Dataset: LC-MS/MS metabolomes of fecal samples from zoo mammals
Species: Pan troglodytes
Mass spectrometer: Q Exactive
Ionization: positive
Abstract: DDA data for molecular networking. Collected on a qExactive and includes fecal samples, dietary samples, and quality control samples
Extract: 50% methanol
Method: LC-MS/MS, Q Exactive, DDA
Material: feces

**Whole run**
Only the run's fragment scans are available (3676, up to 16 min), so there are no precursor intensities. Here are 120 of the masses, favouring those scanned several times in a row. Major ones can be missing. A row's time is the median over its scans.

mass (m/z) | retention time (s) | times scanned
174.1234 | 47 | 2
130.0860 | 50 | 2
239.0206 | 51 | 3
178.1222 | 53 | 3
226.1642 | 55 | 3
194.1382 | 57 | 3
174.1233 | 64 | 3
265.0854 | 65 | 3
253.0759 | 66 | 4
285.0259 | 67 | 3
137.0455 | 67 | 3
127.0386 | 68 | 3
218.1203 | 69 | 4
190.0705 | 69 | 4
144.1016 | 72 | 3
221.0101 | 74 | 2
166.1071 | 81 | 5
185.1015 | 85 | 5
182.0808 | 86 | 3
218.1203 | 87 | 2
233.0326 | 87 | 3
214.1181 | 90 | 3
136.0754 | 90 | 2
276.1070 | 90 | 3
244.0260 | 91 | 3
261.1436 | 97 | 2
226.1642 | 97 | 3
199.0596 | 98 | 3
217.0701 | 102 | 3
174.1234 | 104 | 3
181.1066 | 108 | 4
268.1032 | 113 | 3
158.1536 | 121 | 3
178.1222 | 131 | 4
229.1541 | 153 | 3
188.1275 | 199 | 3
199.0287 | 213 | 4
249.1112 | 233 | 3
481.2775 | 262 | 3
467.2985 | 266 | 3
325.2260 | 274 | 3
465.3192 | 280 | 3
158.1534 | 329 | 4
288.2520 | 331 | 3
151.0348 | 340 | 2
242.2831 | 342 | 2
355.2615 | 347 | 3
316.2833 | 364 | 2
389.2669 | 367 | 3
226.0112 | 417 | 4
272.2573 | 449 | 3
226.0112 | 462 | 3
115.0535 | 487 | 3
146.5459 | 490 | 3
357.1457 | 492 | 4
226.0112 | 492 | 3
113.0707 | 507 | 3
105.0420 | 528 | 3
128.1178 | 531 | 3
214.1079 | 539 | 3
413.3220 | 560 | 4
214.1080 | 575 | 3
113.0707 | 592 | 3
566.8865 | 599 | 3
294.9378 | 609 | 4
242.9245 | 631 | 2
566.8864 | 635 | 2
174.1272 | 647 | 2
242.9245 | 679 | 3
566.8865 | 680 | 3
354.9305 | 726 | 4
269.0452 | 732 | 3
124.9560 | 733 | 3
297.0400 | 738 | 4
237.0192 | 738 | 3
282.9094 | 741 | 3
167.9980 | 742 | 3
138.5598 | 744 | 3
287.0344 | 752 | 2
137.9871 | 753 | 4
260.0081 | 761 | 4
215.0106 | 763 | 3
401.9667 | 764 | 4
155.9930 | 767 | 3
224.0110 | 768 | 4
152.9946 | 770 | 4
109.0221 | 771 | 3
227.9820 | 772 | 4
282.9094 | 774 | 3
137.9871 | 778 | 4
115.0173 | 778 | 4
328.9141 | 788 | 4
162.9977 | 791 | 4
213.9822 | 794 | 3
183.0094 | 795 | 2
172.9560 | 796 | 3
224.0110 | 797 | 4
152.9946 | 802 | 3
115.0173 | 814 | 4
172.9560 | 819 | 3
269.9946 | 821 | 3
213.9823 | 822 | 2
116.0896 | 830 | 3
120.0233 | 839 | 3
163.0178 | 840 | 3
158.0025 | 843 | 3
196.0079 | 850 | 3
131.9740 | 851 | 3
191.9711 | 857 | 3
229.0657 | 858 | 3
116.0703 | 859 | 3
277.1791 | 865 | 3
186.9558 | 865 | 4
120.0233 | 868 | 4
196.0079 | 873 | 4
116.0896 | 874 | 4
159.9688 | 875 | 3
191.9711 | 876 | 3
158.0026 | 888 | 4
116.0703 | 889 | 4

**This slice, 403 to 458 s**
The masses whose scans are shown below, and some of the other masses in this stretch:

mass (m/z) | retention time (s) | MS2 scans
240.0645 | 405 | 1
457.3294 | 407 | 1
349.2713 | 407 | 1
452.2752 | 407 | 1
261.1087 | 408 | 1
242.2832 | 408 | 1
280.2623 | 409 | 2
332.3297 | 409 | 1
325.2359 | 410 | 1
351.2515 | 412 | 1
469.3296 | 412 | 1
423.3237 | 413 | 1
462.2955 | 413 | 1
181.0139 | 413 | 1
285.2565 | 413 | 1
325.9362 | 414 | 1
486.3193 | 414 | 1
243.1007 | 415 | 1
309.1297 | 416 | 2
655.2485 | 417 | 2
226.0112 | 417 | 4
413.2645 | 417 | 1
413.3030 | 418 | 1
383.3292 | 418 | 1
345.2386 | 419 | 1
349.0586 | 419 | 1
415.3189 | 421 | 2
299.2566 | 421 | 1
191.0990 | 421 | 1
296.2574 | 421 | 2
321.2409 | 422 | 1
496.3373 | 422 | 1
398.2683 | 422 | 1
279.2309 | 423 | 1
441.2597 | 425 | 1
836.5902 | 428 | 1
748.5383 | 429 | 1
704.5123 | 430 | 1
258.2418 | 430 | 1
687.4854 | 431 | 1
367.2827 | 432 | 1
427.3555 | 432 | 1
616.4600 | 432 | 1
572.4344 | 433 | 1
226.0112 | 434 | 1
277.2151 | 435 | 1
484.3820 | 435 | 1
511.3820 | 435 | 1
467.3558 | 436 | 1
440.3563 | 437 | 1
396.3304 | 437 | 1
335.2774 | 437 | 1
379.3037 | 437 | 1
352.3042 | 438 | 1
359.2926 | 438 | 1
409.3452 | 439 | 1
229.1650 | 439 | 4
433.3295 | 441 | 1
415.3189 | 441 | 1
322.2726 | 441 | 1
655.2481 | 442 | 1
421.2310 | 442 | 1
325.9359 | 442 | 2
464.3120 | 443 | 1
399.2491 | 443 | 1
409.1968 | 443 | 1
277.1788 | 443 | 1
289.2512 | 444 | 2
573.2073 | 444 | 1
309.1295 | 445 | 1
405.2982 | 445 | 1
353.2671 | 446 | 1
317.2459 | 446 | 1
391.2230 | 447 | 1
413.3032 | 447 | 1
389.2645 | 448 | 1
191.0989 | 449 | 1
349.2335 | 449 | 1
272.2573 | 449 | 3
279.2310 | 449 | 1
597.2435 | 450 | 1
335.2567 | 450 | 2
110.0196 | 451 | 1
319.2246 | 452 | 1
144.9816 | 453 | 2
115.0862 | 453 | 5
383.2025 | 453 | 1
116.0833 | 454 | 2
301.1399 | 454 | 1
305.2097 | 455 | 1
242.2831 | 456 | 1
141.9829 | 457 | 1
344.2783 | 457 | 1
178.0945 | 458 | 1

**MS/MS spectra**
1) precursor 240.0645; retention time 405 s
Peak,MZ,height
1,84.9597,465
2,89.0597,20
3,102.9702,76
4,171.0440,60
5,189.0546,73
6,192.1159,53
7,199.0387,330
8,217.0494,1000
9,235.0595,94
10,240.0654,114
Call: Likely calcium adduct ion: CaC8H14N3O3+. Estimated probability 0.84.

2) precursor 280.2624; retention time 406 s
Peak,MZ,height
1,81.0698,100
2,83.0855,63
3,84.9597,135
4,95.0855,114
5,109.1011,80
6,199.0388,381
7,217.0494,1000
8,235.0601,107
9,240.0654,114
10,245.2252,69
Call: Composition C18H34NO+; not identified further. Another ion of the same compound would help confirm this. Much of the strong signal is not assigned to this ion.

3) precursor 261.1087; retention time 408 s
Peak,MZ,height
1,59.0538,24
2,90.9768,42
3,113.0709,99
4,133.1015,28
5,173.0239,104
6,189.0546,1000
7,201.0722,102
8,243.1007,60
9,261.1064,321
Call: Tentative composition C13H18NaO4+. Another ion of the same compound would help confirm this.

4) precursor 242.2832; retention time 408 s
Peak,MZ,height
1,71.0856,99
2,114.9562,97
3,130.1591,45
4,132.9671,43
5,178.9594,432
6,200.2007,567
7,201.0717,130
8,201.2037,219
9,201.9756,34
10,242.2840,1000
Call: Composition C16H36N+; not identified further. A better scan would help confirm this. Much of the strong signal is not assigned to this ion.

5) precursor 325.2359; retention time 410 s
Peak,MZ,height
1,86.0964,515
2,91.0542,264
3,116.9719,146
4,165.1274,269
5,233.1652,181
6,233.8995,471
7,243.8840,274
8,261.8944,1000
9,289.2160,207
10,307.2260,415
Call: Neutral losses: H2O to 307.2260, 2 H2O to 289.2160. Fragments with one fitting formula: 165.1274 C11H17O+, 91.0542 C7H7+, 86.0964 C5H12N+. No confident formula. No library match.

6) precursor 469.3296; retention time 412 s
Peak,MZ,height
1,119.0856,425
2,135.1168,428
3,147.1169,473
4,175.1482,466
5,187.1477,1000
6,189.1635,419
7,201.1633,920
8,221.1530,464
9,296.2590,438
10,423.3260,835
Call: Composition C30H45O4+; not identified further. Estimated probability 1.00. Likely class: Prenol lipids.
Peaks:
  119.0856 = C9H11+
  135.1168 = C10H15+
  147.1169 = C11H15+
  175.1482 = C13H19+
  187.1477 = C14H19+
  189.1635 = C14H21+
  201.1633 = C15H21+
  221.1530 = C14H21O2+
  423.3260 = C29H43O2+ loss of CH2O2

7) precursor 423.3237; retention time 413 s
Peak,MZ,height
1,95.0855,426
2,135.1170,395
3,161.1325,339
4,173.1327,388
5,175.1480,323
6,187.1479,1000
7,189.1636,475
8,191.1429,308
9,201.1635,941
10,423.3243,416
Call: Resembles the [M+H-H2O]+ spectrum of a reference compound (CC(=CCCC(C)C1CCC2(C)C3=CCC4C(C)(C)C(=O)CCC4(C)C3CCC12C)C(=O)O, m/z 437.3414); the precursor differs by -CH2. (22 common, 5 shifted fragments) That gives C29H43O2+. The formula is firmer than the structure.
Peaks:
  95.0855 = C7H11+
  135.1170 = C10H15+
  161.1325 = C12H17+
  173.1327 = C13H17+
  175.1480 = C13H19+
  187.1479 = C14H19+
  189.1636 = C14H21+
  191.1429 = C13H19O+
  201.1635 = C15H21+
  423.3243 = C29H43O2+ (precursor)

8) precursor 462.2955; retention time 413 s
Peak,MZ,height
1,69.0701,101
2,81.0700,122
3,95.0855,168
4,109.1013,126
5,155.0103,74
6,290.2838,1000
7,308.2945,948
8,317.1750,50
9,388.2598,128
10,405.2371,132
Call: Probably LPE O-18:3, C23H44NO6P, as [M+H]+. Estimated probability 0.81.
Peaks:
  69.0701 = C5H9+
  81.0700 = C6H9+
  95.0855 = C7H11+
  109.1013 = C8H13+
  155.0103 = C3H8O5P+
  290.2838 = C20H36N+
  308.2945 = C20H38NO+
  388.2598 = C20H39NO4P+ loss of C3H6O2

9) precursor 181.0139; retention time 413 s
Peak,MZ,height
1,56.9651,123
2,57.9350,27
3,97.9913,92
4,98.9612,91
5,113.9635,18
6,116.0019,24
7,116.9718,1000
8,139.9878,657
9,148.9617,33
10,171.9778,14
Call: Likely inorganic or metal-containing ion. Estimated probability 0.80.

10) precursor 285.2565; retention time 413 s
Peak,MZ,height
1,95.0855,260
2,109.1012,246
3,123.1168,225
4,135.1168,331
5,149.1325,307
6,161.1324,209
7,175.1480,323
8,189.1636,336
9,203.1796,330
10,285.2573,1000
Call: Tentatively pregnanediol, CC(O)C1CCC2C3CCC4CC(O)CCC4(C)C3CCC12C (C21H36O2, [M+H-2H2O]+). Estimated probability 0.52.
Candidates for C21H36O2 [M+H-2H2O]+, with the chance of each:
  52% pregnanediol, CC(O)C1CCC2C3CCC4CC(O)CCC4(C)C3CCC12C
  48% none of these
Peaks:
  95.0855 = C7H11+
  109.1012 = C8H13+
  123.1168 = C9H15+
  135.1168 = C10H15+
  149.1325 = C11H17+
  161.1324 = C12H17+
  175.1480 = C13H19+
  189.1636 = C14H21+ loss of C7H12
  203.1796 = C15H23+ loss of C6H10
  285.2573 = C21H33+ (precursor)

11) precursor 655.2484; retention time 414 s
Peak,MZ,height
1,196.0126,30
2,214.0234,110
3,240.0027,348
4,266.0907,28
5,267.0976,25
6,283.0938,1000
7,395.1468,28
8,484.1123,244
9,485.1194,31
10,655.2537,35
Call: Ion C36H40NaO10+, likely [M+Na]+ of C36H40O10; structure open. Estimated probability 0.78.
Candidates for C36H40O10 [M+Na]+, with the chance of each:
  15% COc1ccc2ccc(=O)oc2c1CC1OC2(C=Cc3c(cc4occc4c3OCC=C(C)CCC(O)C(C)(C)O)O2)OC1(C)C (in silico)
  85% none of these
Peaks:
  214.0234 = C10H7NaO4+•
  283.0938 = C15H16NaO4+
  484.1123 = C26H21NaO8+•
  655.2537 = C36H40NaO10+ (precursor)

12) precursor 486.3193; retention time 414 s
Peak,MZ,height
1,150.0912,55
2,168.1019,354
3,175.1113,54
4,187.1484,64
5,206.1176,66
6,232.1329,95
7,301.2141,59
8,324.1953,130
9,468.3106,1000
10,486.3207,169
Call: Composition C29H44NO5+; not identified further. Estimated probability 1.00.
Peaks:
  150.0912 = C9H12NO+
  168.1019 = C9H14NO2+
  175.1113 = C12H15O+
  187.1484 = C14H19+
  206.1176 = C12H16NO2+
  232.1329 = C14H18NO2+
  324.1953 = C21H26NO2+
  468.3106 = C29H42NO4+ loss of H2O
  486.3207 = C29H44NO5+ (precursor)

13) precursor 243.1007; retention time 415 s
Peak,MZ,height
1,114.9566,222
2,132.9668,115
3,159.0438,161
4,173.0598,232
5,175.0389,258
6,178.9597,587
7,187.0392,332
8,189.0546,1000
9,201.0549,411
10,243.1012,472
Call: Composition C15H15O3+; not identified further. Estimated probability 1.00. Likely class: Coumarins and derivatives.
Peaks:
  159.0438 = C10H7O2+ loss of C5H8O
  173.0598 = C11H9O2+ loss of C4H6O
  175.0389 = C10H7O3+ loss of C5H8
  187.0392 = C11H7O3+ loss of C4H8
  189.0546 = C11H9O3+ loss of C4H6
  201.0549 = C12H9O3+ loss of C3H6
  243.1012 = C15H15O3+ (precursor)

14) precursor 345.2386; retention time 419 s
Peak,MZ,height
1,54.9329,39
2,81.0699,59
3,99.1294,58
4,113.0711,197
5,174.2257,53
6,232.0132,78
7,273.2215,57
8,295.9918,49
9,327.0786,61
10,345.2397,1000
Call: Tentative composition C20H34NaO3+. Another ion of the same compound would help confirm this.

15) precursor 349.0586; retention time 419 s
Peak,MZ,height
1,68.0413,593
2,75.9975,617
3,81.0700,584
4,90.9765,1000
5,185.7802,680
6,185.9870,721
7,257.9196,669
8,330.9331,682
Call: Likely inorganic or metal-containing ion. Estimated probability 0.65.

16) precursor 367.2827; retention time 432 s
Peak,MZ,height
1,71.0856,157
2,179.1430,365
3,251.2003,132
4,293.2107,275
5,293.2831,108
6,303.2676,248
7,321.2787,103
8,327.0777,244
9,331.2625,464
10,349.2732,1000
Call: Ion C22H39O4+, likely [M+H]+ of C22H38O4; structure open. Estimated probability 0.91.
Peaks:
  71.0856 = C5H11+
  179.1430 = C12H19O+
  251.2003 = C16H27O2+
  293.2107 = C18H29O3+ loss of C4H10O
  293.2831 = C20H37O+ loss of C2H2O3
  303.2676 = C21H35O+ loss of CH2O2 + H2O
  321.2787 = C21H37O2+ loss of CH2O2
  331.2625 = C22H35O2+ loss of 2 H2O
  349.2732 = C22H37O3+ loss of H2O

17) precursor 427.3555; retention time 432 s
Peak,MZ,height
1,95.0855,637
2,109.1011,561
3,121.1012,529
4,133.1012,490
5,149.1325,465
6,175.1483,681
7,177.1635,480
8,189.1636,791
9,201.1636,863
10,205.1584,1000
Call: Composition C29H47O2+; not identified further. Estimated probability 1.00. Likely class: Prenol lipids.
Peaks:
  95.0855 = C7H11+
  109.1011 = C8H13+
  121.1012 = C9H13+
  133.1012 = C10H13+
  149.1325 = C11H17+
  175.1483 = C13H19+
  177.1635 = C13H21+
  189.1636 = C14H21+
  201.1636 = C15H21+
  205.1584 = C14H21O+

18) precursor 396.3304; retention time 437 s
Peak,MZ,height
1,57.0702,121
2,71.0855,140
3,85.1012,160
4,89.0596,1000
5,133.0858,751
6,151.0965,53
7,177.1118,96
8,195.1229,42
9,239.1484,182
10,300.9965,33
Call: Ion C20H46NO6+, likely [M+NH4]+ of C20H42O6; structure open. Estimated probability 0.96. Likely class: Organooxygen compounds.
Candidates for C20H42O6 [M+NH4]+, with the chance of each:
  14% 2-[2-[2-[2-(2-decoxyethoxy)ethoxy]ethoxy]ethoxy]ethanol, CCCCCCCCCCOCCOCCOCCOCCOCCO
  13% CCCCCCCCC(C)OCCOCCOCCOCCOCCO
  4% CCCCCCC(C)CCOCCOCCOCCOCCOCCO
  3% CCCCCCCC(CC)OCCOCCOCCOCCOCCO
  66% none of these
Peaks:
  57.0702 = C4H9+
  71.0855 = C5H11+
  85.1012 = C6H13+
  89.0596 = C4H9O2+
  133.0858 = C6H13O3+
  151.0965 = C6H15O4+
  177.1118 = C8H17O4+
  195.1229 = C8H19O5+
  239.1484 = C10H23O6+

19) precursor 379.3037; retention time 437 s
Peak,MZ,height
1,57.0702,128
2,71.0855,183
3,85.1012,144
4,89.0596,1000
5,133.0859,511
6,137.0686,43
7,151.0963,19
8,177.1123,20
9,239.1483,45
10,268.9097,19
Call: Comes out with scan 18, and together they fit one molecule, C20H42O6, as [M+NH4]+ there and [M+H]+ here. [M+H]+ of C20H42O6; a weak lead is 2-[2-[2-[2-(2-decoxyethoxy)ethoxy]ethoxy]ethoxy]ethanol, CCCCCCCCCCOCCOCCOCCOCCOCCO or something close to it. Estimated probability 0.62. Likely class: Organooxygen compounds.
Peaks:
  57.0702 = C4H9+
  71.0855 = C5H11+
  85.1012 = C6H13+
  89.0596 = C4H9O2+
  133.0859 = C6H13O3+
  239.1483 = C10H23O6+

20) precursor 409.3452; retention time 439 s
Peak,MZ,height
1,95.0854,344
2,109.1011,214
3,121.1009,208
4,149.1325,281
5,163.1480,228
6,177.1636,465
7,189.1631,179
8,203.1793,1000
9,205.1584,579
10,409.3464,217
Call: Composition C29H45O+; not identified further. Estimated probability 0.99. Likely class: Prenol lipids.
Peaks:
  95.0854 = C7H11+
  109.1011 = C8H13+
  121.1009 = C9H13+
  149.1325 = C11H17+
  163.1480 = C12H19+
  177.1636 = C13H21+
  189.1631 = C14H21+
  203.1793 = C15H23+
  205.1584 = C14H21O+
  409.3464 = C29H45O+ (precursor)

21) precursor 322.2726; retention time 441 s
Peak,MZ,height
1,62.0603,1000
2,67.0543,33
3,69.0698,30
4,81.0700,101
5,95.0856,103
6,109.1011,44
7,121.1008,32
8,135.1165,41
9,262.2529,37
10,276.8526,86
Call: Ion C20H36NO2+, likely [M+H]+ of C20H35NO2; structure open. Estimated probability 0.84. Likely class: Organonitrogen compounds.
Peaks:
  62.0603 = C2H8NO+
  81.0700 = C6H9+
  95.0856 = C7H11+
  109.1011 = C8H13+
  135.1165 = C10H15+

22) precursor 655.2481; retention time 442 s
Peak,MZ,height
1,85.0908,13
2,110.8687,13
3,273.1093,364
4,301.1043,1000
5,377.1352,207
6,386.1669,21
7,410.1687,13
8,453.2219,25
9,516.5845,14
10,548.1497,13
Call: No confident formula. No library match.

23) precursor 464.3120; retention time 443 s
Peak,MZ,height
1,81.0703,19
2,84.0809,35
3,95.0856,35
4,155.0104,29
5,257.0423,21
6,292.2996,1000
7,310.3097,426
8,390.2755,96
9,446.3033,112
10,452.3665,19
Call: [M+H]+ of LPE O-18:2, C23H46NO6P. Estimated probability 0.94.
Peaks:
  292.2996 = C20H38N+
  310.3097 = C20H40NO+
  390.2755 = C20H41NO4P+ loss of C3H6O2
  446.3033 = C23H45NO5P+ loss of H2O

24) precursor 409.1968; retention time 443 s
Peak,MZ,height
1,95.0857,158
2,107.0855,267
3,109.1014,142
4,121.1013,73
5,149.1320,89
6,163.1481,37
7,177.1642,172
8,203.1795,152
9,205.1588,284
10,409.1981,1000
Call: Composition C23H30NaO5+; not identified further. Another ion of the same compound would help confirm this. Estimated probability 0.90.
Peaks:
  95.0857 = C7H11+
  107.0855 = C8H11+
  109.1014 = C8H13+
  121.1013 = C9H13+
  149.1320 = C11H17+
  163.1481 = C12H19+
  177.1642 = C13H21+
  203.1795 = C15H23+
  205.1588 = C14H21O+
  409.1981 = C23H30NaO5+ (precursor)

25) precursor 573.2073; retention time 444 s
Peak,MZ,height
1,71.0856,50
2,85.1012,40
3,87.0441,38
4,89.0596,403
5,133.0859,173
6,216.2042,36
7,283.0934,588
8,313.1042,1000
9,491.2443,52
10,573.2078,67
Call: Tentative formulas, best first: C31H34NaO9+ 0.67. The first would be C31H34O9 as [M+Na]+. If C31H34NaO9+: fragment formulas: 313.1042 C16H18NaO5+, 283.0934 C15H16NaO4+, 71.0856 C5H11+. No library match.

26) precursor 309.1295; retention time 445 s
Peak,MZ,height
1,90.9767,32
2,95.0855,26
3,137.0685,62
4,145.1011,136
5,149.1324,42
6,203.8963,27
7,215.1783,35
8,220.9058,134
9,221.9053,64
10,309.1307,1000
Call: Tentative composition C14H22NaO6+. This spectrum alone may not be enough to confirm it.

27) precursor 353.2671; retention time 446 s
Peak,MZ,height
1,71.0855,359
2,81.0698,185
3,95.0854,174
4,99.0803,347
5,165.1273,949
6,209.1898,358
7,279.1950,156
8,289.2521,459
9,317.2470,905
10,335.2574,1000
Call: Ion C21H37O4+, likely [M+H]+ of C21H36O4; structure open. Estimated probability 0.91.
Peaks:
  71.0855 = C5H11+
  81.0698 = C6H9+
  95.0854 = C7H11+
  99.0803 = C6H11O+
  165.1273 = C11H17O+
  209.1898 = C14H25O+
  279.1950 = C17H27O3+ loss of C4H10O
  289.2521 = C20H33O+ loss of CH2O2 + H2O
  317.2470 = C21H33O2+ loss of 2 H2O
  335.2574 = C21H35O3+ loss of H2O

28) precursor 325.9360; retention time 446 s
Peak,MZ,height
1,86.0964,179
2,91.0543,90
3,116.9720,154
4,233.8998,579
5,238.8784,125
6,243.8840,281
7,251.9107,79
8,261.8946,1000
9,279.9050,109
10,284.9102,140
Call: Likely inorganic or metal-containing ion. Estimated probability 0.80.

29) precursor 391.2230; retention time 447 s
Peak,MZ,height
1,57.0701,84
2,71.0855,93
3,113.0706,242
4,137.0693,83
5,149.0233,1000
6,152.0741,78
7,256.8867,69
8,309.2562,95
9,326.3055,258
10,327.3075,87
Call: Comes out with scan 27, and together they fit one molecule, C21H36O4, as [M+H]+ there and [M+K]+ here. That would make the ion C21H36KO4+.

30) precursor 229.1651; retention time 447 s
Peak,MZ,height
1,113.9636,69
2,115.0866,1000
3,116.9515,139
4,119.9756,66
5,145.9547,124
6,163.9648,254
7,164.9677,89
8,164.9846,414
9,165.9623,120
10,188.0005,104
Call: Composition C10H21N4O2+; not identified further.

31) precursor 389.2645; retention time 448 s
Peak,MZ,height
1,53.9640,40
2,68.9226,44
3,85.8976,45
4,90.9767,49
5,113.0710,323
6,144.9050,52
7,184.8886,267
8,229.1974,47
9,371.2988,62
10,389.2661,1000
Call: Composition C22H38NaO4+; not identified further. Another ion of the same compound would help confirm this.

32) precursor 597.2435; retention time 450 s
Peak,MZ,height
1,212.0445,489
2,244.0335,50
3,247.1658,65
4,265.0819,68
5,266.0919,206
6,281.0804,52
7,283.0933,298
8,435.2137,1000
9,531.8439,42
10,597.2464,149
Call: Ion C34H38NaO8+, likely [M+Na]+ of C34H38O8; structure open. Estimated probability 0.94. Likely class: Coumarins and derivatives.
Peaks:
  212.0445 = C11H9NaO3+•
  247.1658 = C14H24NaO2+
  266.0919 = C15H15NaO3+•
  281.0804 = C17H13O4+
  283.0933 = C15H16NaO4+
  435.2137 = C25H32NaO5+
  597.2464 = C34H38NaO8+ (precursor)

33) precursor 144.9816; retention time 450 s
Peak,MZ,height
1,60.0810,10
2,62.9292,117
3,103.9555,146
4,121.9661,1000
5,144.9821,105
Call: Likely inorganic or metal-containing ion. Estimated probability 0.80.

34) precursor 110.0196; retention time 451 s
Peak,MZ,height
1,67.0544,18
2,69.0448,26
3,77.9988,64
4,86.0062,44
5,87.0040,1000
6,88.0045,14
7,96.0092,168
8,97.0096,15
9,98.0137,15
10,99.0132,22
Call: Likely inorganic or metal-containing ion. A better scan would help confirm this. Estimated probability 0.90.

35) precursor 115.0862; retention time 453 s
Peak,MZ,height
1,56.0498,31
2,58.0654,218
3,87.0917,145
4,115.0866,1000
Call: Tentatively 1,3-Dimethyl-2-imidazolidinone, CN1CCN(C)C1=O (C5H10N2O, [M+H]+). Estimated probability 0.68.
Candidates for C5H10N2O [M+H]+, with the chance of each:
  68% 1,3-Dimethyl-2-imidazolidinone, CN1CCN(C)C1=O
  7% 1-methylpiperazin-2-one, CN1CCNCC1=O
  25% none of these
Peaks:
  56.0498 = C3H6N+ loss of C2H5NO
  58.0654 = C3H8N+ loss of C2H3NO
  87.0917 = C4H11N2+ loss of CO
  115.0866 = C5H11N2O+ (precursor)

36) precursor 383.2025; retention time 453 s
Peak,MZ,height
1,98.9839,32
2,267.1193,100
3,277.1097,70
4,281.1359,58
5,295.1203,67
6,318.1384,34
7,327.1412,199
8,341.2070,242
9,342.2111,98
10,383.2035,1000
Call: Composition C18H32NaO7+; not identified further.

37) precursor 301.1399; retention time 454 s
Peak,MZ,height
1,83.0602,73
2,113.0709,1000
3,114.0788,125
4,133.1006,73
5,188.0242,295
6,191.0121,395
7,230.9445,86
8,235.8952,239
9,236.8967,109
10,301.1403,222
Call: Tentative composition C16H22NaO4+. Another ion of the same compound would help confirm this. Much of the strong signal is not assigned to this ion.

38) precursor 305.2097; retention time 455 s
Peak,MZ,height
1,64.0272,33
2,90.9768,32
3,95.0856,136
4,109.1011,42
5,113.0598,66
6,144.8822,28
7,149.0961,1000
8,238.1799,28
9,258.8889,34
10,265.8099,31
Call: Ion C19H29O3+, likely [M+H]+ of C19H28O3; structure open. Estimated probability 0.93.
Candidates for C19H28O3 [M+H]+, with the chance of each:
  15% Cc1cc(C)c2c(c1C)OC(C)(CCCC(C)C(=O)O)CC2 (in silico)
  85% none of these
Peaks:
  95.0856 = C7H11+
  109.1011 = C8H13+
  113.0598 = C6H9O2+
  149.0961 = C10H13O+

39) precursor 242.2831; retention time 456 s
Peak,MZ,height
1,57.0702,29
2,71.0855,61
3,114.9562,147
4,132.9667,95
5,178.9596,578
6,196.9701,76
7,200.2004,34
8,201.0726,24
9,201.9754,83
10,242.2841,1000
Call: Fragments with one fitting formula: 71.0855 C5H11+, 57.0702 C4H9+. No confident formula. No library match.

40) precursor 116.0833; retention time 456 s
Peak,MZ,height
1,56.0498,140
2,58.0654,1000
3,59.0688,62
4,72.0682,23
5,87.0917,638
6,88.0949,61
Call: Fragments with one fitting formula: 58.0654 C3H8N+, 56.0498 C3H6N+. No confident formula. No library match.

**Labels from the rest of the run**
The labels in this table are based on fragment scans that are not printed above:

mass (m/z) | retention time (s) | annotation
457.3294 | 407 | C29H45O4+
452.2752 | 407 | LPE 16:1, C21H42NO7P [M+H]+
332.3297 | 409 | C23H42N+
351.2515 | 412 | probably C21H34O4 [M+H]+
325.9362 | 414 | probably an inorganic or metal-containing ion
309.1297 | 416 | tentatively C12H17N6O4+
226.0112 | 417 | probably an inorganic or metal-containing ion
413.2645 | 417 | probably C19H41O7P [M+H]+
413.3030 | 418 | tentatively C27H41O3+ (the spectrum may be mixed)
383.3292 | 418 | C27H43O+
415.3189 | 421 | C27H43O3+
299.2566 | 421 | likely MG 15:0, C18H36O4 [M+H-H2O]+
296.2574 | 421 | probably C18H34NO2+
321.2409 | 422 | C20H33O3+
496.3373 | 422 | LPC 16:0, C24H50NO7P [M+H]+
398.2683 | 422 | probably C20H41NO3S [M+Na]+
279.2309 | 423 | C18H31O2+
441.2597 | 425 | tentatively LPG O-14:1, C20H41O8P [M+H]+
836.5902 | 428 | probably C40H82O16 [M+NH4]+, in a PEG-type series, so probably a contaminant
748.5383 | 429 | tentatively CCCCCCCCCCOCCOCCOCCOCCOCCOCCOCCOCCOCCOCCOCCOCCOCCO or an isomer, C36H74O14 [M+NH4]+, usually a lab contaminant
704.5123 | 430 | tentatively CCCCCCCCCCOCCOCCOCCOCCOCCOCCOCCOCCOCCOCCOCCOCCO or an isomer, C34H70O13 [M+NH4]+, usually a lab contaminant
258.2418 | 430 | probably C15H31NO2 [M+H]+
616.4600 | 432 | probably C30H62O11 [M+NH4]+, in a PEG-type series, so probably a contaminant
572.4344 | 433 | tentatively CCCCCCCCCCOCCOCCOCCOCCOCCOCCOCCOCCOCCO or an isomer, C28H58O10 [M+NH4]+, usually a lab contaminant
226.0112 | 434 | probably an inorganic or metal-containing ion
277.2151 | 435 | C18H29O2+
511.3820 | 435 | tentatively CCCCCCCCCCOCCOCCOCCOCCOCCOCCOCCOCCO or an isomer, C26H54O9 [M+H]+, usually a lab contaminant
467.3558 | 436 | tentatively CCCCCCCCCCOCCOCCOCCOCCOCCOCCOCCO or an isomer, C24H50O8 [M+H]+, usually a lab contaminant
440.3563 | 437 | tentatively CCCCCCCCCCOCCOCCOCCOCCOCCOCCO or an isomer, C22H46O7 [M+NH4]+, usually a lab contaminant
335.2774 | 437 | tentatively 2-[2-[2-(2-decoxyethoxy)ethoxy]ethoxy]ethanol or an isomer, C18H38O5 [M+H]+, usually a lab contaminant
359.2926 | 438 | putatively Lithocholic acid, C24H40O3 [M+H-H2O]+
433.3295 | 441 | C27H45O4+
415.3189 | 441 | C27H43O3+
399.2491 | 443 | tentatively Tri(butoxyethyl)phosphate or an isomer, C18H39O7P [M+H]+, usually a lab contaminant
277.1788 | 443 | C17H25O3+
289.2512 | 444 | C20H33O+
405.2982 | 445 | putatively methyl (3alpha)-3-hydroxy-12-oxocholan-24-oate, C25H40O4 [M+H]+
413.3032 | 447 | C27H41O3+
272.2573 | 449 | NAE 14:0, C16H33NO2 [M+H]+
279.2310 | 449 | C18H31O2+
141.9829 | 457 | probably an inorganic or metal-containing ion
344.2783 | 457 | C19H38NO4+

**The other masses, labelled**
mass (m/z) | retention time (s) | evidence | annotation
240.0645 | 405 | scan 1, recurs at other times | probably a calcium adduct ion (perhaps background, or a peak's tail)
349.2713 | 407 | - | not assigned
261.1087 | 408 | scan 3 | tentatively C13H18NaO4+
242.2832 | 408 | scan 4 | probably C16H36N+ (the spectrum may be mixed)
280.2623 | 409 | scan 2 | probably C18H34NO+ (the spectrum may be mixed)
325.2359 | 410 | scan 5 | not assigned
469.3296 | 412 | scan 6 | C30H45O4+
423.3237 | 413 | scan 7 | C29H43O2+
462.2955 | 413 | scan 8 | likely LPE O-18:3, C23H44NO6P [M+H]+
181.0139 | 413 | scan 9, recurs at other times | probably an inorganic or metal-containing ion (perhaps background, or a peak's tail)
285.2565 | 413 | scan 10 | tentatively pregnanediol, C21H36O2 [M+H-2H2O]+
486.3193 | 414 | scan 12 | C29H44NO5+
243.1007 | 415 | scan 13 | C15H15O3+
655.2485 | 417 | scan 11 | probably C36H40O10 [M+Na]+
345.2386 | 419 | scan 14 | tentatively C20H34NaO3+
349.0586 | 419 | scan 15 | probably an inorganic or metal-containing ion
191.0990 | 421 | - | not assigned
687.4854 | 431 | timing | probably [M+H]+ of the molecule that gives 704.5123 (C34H70O13), usually a lab contaminant
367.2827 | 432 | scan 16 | probably C22H38O4 [M+H]+
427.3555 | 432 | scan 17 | C29H47O2+
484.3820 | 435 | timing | probably [M+NH4]+ of the molecule that gives 467.3558 (tentatively CCCCCCCCCCOCCOCCOCCOCCOCCOCCOCCO or an isomer), usually a lab contaminant
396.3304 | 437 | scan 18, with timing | probably [M+NH4]+ of the molecule that gives 379.3037 (C20H42O6), usually a lab contaminant
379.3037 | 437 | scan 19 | tentatively 2-[2-[2-[2-(2-decoxyethoxy)ethoxy]ethoxy]ethoxy]ethanol or an isomer, C20H42O6 [M+H]+, usually a lab contaminant
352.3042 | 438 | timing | probably [M+NH4]+ of the molecule that gives 335.2774 (C18H38O5), usually a lab contaminant
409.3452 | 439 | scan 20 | C29H45O+
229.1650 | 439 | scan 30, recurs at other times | probably C10H21N4O2+ (perhaps background, or a peak's tail)
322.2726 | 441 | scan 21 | probably C20H35NO2 [M+H]+
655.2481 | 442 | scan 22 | not assigned
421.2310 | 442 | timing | probably [M+Na]+ of the molecule that gives 399.2491 (tentatively Tri(butoxyethyl)phosphate or an isomer), usually a lab contaminant
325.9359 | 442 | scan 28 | probably an inorganic or metal-containing ion
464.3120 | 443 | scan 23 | LPE O-18:2, C23H46NO6P [M+H]+
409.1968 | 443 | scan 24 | probably C23H30NaO5+
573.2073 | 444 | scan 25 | not assigned
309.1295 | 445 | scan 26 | tentatively C14H22NaO6+
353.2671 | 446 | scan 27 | probably C21H36O4 [M+H]+
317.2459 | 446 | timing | probably [M+H-2H2O]+ of the molecule that gives 353.2671 (C21H36O4)
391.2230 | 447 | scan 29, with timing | probably [M+K]+ of the molecule that gives 353.2671 (C21H36O4)
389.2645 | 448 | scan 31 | probably C22H38NaO4+
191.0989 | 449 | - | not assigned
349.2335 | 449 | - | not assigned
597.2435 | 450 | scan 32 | probably C34H38O8 [M+Na]+
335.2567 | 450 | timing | probably [M+H-H2O]+ of the molecule that gives 353.2671 (C21H36O4)
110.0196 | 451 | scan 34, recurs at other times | probably an inorganic or metal-containing ion (perhaps background, or a peak's tail)
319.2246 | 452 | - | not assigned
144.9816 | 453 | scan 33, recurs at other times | probably an inorganic or metal-containing ion (perhaps background, or a peak's tail)
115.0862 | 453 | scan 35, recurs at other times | tentatively 1,3-Dimethyl-2-imidazolidinone, C5H10N2O [M+H]+ (perhaps background, or a peak's tail)
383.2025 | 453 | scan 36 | probably C18H32NaO7+
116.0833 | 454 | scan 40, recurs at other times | not assigned (perhaps background, or a peak's tail)
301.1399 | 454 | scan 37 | tentatively C16H22NaO4+ (the spectrum may be mixed)
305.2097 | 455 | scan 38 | probably C19H28O3 [M+H]+
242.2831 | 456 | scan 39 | not assigned
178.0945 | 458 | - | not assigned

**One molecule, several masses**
- At 430 s, 2 masses probably come from one molecule, tentatively CCCCCCCCCCOCCOCCOCCOCCOCCOCCOCCOCCOCCOCCOCCOCCO or an isomer (C34H70O13), usually a lab contaminant: 704.5123 [M+NH4]+ and 687.4854 [M+H]+.
- At 436 s, 2 masses probably come from one molecule, tentatively CCCCCCCCCCOCCOCCOCCOCCOCCOCCOCCO or an isomer (C24H50O8), usually a lab contaminant: 467.3558 [M+H]+ and 484.3820 [M+NH4]+.
- At 437 s, 2 masses probably come from one molecule, tentatively 2-[2-[2-(2-decoxyethoxy)ethoxy]ethoxy]ethanol or an isomer (C18H38O5), usually a lab contaminant: 335.2774 [M+H]+ and 352.3042 [M+NH4]+.
- At 437 s, 2 masses probably come from one molecule, tentatively 2-[2-[2-[2-(2-decoxyethoxy)ethoxy]ethoxy]ethoxy]ethanol or an isomer (C20H42O6), usually a lab contaminant: 379.3037 [M+H]+ and 396.3304 [M+NH4]+.
- At 443 s, 2 masses probably come from one molecule, tentatively Tri(butoxyethyl)phosphate or an isomer (C18H39O7P), usually a lab contaminant: 399.2491 [M+H]+ and 421.2310 [M+Na]+.
- At 446 s, 4 masses probably come from one molecule, C21H36O4: 353.2671 [M+H]+, 391.2230 [M+K]+, 335.2567 [M+H-H2O]+ and 317.2459 [M+H-2H2O]+.